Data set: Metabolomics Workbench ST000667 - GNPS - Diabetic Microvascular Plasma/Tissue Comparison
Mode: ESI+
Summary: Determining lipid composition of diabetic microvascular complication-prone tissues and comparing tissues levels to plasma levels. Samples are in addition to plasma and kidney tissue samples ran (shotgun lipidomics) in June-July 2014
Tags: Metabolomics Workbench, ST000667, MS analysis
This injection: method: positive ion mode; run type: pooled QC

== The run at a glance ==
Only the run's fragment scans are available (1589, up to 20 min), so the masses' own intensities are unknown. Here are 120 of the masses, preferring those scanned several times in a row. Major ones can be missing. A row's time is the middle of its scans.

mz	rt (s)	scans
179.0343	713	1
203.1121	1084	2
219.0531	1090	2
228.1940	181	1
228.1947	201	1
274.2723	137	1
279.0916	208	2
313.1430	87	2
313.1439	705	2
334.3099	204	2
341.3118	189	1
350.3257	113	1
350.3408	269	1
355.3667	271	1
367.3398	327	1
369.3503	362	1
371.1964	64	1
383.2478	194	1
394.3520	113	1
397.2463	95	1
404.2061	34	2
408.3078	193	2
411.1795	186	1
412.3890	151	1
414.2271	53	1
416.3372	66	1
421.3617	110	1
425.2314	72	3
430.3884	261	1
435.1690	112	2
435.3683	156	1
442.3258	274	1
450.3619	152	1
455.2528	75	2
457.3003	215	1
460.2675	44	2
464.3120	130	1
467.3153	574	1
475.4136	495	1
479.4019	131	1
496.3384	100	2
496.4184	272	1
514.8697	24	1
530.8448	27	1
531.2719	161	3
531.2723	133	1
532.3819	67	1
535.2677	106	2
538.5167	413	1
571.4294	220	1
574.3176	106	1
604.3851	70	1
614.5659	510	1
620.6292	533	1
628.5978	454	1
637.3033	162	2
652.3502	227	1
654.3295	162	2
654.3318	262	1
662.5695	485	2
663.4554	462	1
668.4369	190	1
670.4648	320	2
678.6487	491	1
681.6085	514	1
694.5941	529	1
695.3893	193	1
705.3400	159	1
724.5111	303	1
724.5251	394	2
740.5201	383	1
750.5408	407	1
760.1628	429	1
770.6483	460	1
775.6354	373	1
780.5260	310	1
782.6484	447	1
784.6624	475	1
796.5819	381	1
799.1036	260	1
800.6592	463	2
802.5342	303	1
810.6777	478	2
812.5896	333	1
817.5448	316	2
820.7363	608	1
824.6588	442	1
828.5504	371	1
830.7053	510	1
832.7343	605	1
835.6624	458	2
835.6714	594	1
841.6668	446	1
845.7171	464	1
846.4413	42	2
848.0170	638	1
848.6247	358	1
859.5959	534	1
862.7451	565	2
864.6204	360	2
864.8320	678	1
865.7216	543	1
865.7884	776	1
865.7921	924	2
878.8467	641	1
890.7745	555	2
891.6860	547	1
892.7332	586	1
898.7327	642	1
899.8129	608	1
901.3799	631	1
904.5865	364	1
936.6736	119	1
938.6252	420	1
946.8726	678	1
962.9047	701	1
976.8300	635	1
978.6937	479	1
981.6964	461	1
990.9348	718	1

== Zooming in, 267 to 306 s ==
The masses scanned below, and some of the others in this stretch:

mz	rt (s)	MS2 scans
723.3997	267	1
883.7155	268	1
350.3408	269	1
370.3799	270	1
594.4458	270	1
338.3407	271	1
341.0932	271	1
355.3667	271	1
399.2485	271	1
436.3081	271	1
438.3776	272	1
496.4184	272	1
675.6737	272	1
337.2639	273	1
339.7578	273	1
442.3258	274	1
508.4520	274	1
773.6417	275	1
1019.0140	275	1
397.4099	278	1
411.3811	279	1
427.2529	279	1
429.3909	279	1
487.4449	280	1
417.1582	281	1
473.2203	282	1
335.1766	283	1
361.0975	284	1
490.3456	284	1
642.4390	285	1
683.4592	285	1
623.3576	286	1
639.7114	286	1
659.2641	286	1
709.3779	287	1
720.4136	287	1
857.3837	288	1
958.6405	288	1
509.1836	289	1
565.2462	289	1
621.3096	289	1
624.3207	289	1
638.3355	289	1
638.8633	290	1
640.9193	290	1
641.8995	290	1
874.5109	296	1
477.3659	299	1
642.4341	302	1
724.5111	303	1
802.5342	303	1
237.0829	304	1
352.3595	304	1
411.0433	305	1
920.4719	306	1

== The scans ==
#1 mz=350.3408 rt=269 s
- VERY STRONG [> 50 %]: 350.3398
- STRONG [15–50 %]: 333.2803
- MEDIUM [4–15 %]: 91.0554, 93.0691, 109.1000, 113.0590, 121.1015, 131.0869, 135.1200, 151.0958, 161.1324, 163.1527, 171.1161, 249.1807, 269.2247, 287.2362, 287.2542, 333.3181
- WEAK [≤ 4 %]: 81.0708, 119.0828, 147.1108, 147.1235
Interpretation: Ion formula probably C23H44NO+. This spectrum alone may not be enough to confirm it.

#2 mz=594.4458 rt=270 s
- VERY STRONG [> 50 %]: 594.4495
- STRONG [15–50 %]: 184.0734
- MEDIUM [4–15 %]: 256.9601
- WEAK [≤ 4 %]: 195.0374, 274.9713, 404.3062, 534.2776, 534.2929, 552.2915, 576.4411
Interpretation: Formula candidates: C31H65NO7P+, score 0.30.

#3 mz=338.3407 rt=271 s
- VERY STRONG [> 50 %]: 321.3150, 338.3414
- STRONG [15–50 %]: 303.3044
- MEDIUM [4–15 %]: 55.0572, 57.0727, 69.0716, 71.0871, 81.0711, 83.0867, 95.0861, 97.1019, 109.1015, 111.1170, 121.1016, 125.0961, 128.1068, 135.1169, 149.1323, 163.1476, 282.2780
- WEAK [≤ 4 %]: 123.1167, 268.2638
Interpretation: Composition C22H44NO+; not identified further. Confidence 1.00. Likely class: Fatty Acyls.
Assigned peaks:
- 95.0861: C7H11+
- 97.1019: C7H13+
- 109.1015: C8H13+
- 111.1170: C8H15+
- 121.1016: C9H13+
- 123.1167: C9H15+
- 125.0961: C8H13O+
- 128.1068: C7H14NO+
- 135.1169: C10H15+
- 149.1323: C11H17+
- 163.1476: C12H19+
- 268.2638: C17H34NO+
- 282.2780: C18H36NO+
- 303.3044: C22H39+
- 321.3150: C22H41O+
- 338.3414: precursor

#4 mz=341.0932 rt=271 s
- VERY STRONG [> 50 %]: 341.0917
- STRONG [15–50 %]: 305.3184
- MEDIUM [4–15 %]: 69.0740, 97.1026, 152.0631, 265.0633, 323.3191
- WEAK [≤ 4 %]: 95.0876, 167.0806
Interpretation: Ion formula probably C19H18O4P+. This scan alone may not settle the call.

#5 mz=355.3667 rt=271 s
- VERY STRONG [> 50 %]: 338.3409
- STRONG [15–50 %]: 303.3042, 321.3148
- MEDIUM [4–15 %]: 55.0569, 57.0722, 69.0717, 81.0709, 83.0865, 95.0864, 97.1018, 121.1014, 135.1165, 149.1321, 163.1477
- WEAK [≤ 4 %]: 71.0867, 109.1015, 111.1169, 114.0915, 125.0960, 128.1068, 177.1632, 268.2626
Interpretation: Ion formula probably C22H47N2O+. Confidence 0.81.
Assigned peaks:
- 81.0709: C6H9+
- 83.0865: C6H11+
- 95.0864: C7H11+
- 97.1018: C7H13+
- 121.1014: C9H13+
- 135.1165: C10H15+
- 149.1321: C11H17+
- 163.1477: C12H19+
- 338.3409: C22H44NO+

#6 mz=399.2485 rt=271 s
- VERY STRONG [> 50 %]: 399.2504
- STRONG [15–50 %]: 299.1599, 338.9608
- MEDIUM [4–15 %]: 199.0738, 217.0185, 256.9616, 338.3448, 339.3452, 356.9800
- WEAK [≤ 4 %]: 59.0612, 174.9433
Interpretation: [M+H]+ of C18H39O7P: Tri(butoxyethyl)phosphate, CCCCOCCOP(=O)(OCCOCCCC)OCCOCCCC, or an isomer much like it.

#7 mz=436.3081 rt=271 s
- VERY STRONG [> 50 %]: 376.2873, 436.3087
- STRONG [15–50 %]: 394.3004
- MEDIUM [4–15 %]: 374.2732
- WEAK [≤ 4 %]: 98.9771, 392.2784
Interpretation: Formula candidates: C22H46NO5S+, score 0.12. Neutral losses: C2H2O to 394.3004, C2H4O2 to 376.2873.

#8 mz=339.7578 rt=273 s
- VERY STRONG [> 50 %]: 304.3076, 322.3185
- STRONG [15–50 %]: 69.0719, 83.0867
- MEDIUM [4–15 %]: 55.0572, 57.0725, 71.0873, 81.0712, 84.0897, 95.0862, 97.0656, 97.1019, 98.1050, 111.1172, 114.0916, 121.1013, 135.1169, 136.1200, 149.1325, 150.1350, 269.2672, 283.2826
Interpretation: Small ions: 135.1169 C10H15+, 121.1013 C9H13+, 111.1172 C8H15+, 97.1019 C7H13+, 97.0656 C6H9O+, 95.0862 C7H11+.

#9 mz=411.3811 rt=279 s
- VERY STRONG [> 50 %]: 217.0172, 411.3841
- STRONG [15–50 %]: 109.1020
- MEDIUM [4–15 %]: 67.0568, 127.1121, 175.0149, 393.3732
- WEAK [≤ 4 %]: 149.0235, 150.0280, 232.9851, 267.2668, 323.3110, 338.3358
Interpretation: Ion formula probably C26H51O3+.

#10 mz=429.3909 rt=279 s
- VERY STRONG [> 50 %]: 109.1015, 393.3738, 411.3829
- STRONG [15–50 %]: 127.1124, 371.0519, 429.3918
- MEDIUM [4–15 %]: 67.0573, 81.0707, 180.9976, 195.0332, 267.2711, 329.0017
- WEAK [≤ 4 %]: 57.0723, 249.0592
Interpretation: Likely formula C26H52O4 ([M+H]+, ion C26H53O4+). Confidence 0.97. Likely class: Fatty Acyls.
Assigned peaks:
- 81.0707: C6H9+
- 109.1015: C8H13+
- 127.1124: C8H15O+
- 393.3738: C26H49O2+
- 411.3829: C26H51O3+
- 429.3918: precursor

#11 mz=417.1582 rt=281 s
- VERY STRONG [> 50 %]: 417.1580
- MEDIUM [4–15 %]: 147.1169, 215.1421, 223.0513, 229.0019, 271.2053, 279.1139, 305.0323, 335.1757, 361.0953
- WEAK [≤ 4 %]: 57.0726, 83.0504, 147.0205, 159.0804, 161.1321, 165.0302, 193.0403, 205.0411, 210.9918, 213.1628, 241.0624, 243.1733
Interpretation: [M+H]+ of C19H30O6P2, probably CC(C)(C)c1ccc(OP2OCC3(COP(O)OC3)CO2)c(C(C)(C)C)c1. Confidence 0.79. Likely class: Benzene and substituted derivatives.
Assigned peaks:
- 147.0205: C5H8O3P+
- 147.1169: C11H15+
- 159.0804: C11H11O+
- 161.1321: C12H17+
- 210.9918: C5H9O5P2+ from *P1OCC2(CO1)COP(O)OC2
- 213.1628: C16H21+
- 215.1421: C15H19O+
- 223.0513: C11H12O3P+
- 229.0019: C5H11O6P2+ from *OP1OCC2(COP(O)OC2)CO1
- 243.1733: C17H23O+
- 279.1139: C15H20O3P+
- 305.0323: C11H15O6P2+
- 335.1757: C19H28O3P+
- 361.0953: C15H23O6P2+
- 417.1580: precursor
Structure candidates for C19H30O6P2 [M+H]+, most likely first:
- 0.79 CC(C)(C)c1ccc(OP2OCC3(COP(O)OC3)CO2)c(C(C)(C)C)c1
- 0.21 none of these

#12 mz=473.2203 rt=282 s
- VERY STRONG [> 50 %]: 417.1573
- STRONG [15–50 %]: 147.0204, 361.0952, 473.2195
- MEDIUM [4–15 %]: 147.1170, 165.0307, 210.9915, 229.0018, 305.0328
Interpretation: Formula candidates: C23H39O6P2+, score 0.10. Neutral losses: C4H8 to 417.1573. Small ions: 147.1170 C11H15+.

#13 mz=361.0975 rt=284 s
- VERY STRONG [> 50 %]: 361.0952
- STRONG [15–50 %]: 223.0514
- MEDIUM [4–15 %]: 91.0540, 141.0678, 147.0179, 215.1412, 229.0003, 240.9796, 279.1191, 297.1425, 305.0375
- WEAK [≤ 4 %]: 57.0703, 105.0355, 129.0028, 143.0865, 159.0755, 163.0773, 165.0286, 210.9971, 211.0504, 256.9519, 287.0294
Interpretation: Neutral losses: C4H8 to 305.0375. Small ions: 143.0865 C11H11+, 91.0540 C7H7+, 57.0703 C4H9+.

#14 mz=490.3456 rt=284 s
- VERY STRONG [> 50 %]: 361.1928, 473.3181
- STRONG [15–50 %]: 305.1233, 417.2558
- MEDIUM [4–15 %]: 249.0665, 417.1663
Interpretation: Ion formula probably C29H49NO3P+. Confidence 0.64.
Assigned peaks:
- 249.0665: C13H14O3P+
- 361.1928: C21H30O3P+
- 417.2558: C25H38O3P+
- 473.3181: C29H46O3P+

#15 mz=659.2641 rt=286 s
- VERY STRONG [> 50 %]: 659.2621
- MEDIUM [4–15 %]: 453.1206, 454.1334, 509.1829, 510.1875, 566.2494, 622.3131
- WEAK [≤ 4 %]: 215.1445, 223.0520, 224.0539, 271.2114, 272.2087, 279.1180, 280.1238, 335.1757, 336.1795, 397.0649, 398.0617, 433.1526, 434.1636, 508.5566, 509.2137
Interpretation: Ion formula probably C33H50KO7P2+. Confidence 0.68.
Assigned peaks:
- 279.1180: C22H15+
- 398.0617: C19H21KO3P2+•
- 510.1875: C27H37KO3P2+•
- 566.2494: C31H45KO3P2+•
- 659.2621: precursor

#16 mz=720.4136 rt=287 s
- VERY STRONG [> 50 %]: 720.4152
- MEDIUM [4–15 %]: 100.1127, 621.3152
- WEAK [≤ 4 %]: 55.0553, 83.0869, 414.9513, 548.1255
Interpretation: Small ions: 100.1127 C6H14N+, 55.0553 C4H7+.

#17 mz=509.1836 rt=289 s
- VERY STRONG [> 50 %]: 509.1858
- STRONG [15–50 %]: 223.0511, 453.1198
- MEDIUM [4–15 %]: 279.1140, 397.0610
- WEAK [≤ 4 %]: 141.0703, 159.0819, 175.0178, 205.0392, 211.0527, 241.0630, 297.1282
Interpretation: Likely metal adduct ion. Confidence 0.66.

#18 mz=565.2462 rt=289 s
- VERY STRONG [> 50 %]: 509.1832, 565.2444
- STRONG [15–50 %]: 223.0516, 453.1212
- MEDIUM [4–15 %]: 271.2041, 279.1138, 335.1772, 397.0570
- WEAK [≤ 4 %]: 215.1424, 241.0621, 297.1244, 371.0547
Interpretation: Ion formula probably C29H43O7P2+. Confidence 0.58.
Assigned peaks:
- 223.0516: C11H12O3P+
- 271.2041: C19H27O+
- 397.0570: C17H19O7P2+
- 453.1212: C21H27O7P2+
- 509.1832: C25H35O7P2+
- 565.2444: precursor

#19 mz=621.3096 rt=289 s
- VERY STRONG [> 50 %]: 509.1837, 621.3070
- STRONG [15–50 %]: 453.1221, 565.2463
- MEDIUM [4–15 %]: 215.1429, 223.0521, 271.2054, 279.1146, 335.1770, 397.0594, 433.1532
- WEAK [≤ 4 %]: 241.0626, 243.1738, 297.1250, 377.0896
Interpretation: Likely formula C33H50O7P2 ([M+H]+, ion C33H51O7P2+). Confidence 0.95. Likely class: Benzene and substituted derivatives.
Assigned peaks:
- 215.1429: C15H19O+
- 223.0521: C11H12O3P+
- 271.2054: C19H27O+
- 397.0594: C17H19O7P2+
- 433.1532: C19H31O7P2+
- 453.1221: C21H27O7P2+
- 509.1837: C25H35O7P2+
- 565.2463: C29H43O7P2+
- 621.3070: precursor

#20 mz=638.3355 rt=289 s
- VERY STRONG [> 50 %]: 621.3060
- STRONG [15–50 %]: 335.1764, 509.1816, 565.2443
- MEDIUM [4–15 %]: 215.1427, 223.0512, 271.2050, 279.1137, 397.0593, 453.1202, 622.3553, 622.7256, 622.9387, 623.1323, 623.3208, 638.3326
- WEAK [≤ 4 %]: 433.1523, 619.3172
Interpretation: Elutes with scan 19, and together they fit one molecule, C33H50O7P2, as [M+H]+ there and [M+NH4]+ here. That would make the ion C33H54NO7P2+.
Assigned peaks:
- 215.1427: C15H19O+
- 223.0512: C11H12O3P+
- 271.2050: C19H27O+
- 397.0593: C17H19O7P2+
- 453.1202: C21H27O7P2+
- 509.1816: C25H35O7P2+
- 565.2443: C29H43O7P2+
- 621.3060: C33H51O7P2+
- 638.3326: precursor
Structure candidates for C33H50O7P2 [M+NH4]+, most likely first:
- 0.39 CC(C)(C)c1ccc(OP2OCC3(CO2)COP(=O)(Oc2ccc(C(C)(C)C)cc2C(C)(C)C)OC3)c(C(C)(C)C)c1
- 0.61 none of these

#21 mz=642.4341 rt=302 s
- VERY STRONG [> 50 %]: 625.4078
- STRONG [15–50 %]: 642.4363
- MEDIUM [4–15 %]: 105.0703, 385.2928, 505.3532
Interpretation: Ion formula probably C38H60NO7+. Confidence 0.51.
Assigned peaks:
- 105.0703: C8H9+
- 385.2928: C22H41O5+
- 505.3532: C30H49O6+
- 625.4078: C38H57O7+
- 642.4363: precursor
Structure candidates for C38H56O7 [M+NH4]+, most likely first:
- 0.10 CCCCCCCCCCCCCCCC(=O)OCC(O)C1OC(c2ccc(C)cc2)OC2COC(c3ccc(C)cc3)OC21 (in silico)
- 0.90 none of these

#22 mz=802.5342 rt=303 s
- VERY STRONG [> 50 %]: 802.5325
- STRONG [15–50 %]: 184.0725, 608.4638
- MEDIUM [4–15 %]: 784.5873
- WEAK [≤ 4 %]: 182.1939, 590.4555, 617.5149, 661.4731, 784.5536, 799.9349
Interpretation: Probably PC 38:8, C46H76NO8P, as [M+H]+. Confidence 0.72.
Assigned peaks:
- 184.0725: C5H15NO4P+
- 617.5149: C39H69O5+
- 802.5325: precursor

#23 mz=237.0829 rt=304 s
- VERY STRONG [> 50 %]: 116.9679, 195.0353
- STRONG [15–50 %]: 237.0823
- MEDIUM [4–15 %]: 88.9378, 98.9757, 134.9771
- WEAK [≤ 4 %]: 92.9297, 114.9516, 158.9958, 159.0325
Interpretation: Likely inorganic or metal-containing ion. Confidence 0.93.

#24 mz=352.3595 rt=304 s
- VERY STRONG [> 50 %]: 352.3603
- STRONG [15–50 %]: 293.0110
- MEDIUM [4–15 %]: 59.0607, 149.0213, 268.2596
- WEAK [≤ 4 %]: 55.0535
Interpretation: Small ions: 59.0607 C2H7N2+, 55.0535 C4H7+.

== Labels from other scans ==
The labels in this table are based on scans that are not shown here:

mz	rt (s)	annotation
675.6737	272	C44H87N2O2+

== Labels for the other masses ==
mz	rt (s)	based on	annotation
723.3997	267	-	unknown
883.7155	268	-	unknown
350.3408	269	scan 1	tentatively C23H44NO+
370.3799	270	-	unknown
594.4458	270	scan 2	unknown
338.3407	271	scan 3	C22H44NO+
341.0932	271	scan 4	tentatively C19H18O4P+
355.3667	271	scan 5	tentatively C22H47N2O+
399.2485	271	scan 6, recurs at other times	likely Tri(butoxyethyl)phosphate or an isomer, C18H39O7P [M+H]+, usually a lab contaminant (perhaps background, or a peak's tail)
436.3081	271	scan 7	unknown
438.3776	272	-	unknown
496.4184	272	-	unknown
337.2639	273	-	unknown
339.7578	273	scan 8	unknown
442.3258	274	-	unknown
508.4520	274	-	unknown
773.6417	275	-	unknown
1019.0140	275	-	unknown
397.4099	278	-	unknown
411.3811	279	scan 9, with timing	probably [M+H-H2O]+ of the molecule that gives 429.3909 (C26H52O4)
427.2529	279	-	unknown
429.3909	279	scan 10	probably C26H52O4 [M+H]+
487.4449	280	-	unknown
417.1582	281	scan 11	likely CC(C)(C)c1ccc(OP2OCC3(COP(O)OC3)CO2)c(C(C)(C)C)c1, C19H30O6P2 [M+H]+, usually a lab contaminant
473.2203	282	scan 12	unknown
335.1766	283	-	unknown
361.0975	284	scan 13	unknown
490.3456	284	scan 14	tentatively C29H49NO3P+
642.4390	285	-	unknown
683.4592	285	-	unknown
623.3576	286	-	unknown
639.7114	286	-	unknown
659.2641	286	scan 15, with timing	probably [M+K]+ of the molecule that gives 621.3096 (C33H50O7P2)
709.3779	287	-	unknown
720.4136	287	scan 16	unknown
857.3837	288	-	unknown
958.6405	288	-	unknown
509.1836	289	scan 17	probably a metal adduct ion
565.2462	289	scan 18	tentatively C29H43O7P2+
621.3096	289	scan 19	probably C33H50O7P2 [M+H]+
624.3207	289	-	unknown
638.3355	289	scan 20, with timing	probably [M+NH4]+ of the molecule that gives 621.3096 (C33H50O7P2)
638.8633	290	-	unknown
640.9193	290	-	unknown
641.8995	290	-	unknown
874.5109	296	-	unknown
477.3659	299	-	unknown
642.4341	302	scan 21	tentatively C38H60NO7+
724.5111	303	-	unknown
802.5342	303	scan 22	likely PC 38:8, C46H76NO8P [M+H]+
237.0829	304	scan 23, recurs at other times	probably an inorganic or metal-containing ion (perhaps background, or a peak's tail)
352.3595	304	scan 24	unknown
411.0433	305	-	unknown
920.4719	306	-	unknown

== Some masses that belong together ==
- At 279 s, 2 masses probably come from one molecule, C26H52O4: 429.3909 [M+H]+ and 411.3811 [M+H-H2O]+.
- At 289 s, 3 masses probably come from one molecule, C33H50O7P2: 621.3096 [M+H]+, 638.3355 [M+NH4]+ and 659.2641 [M+K]+.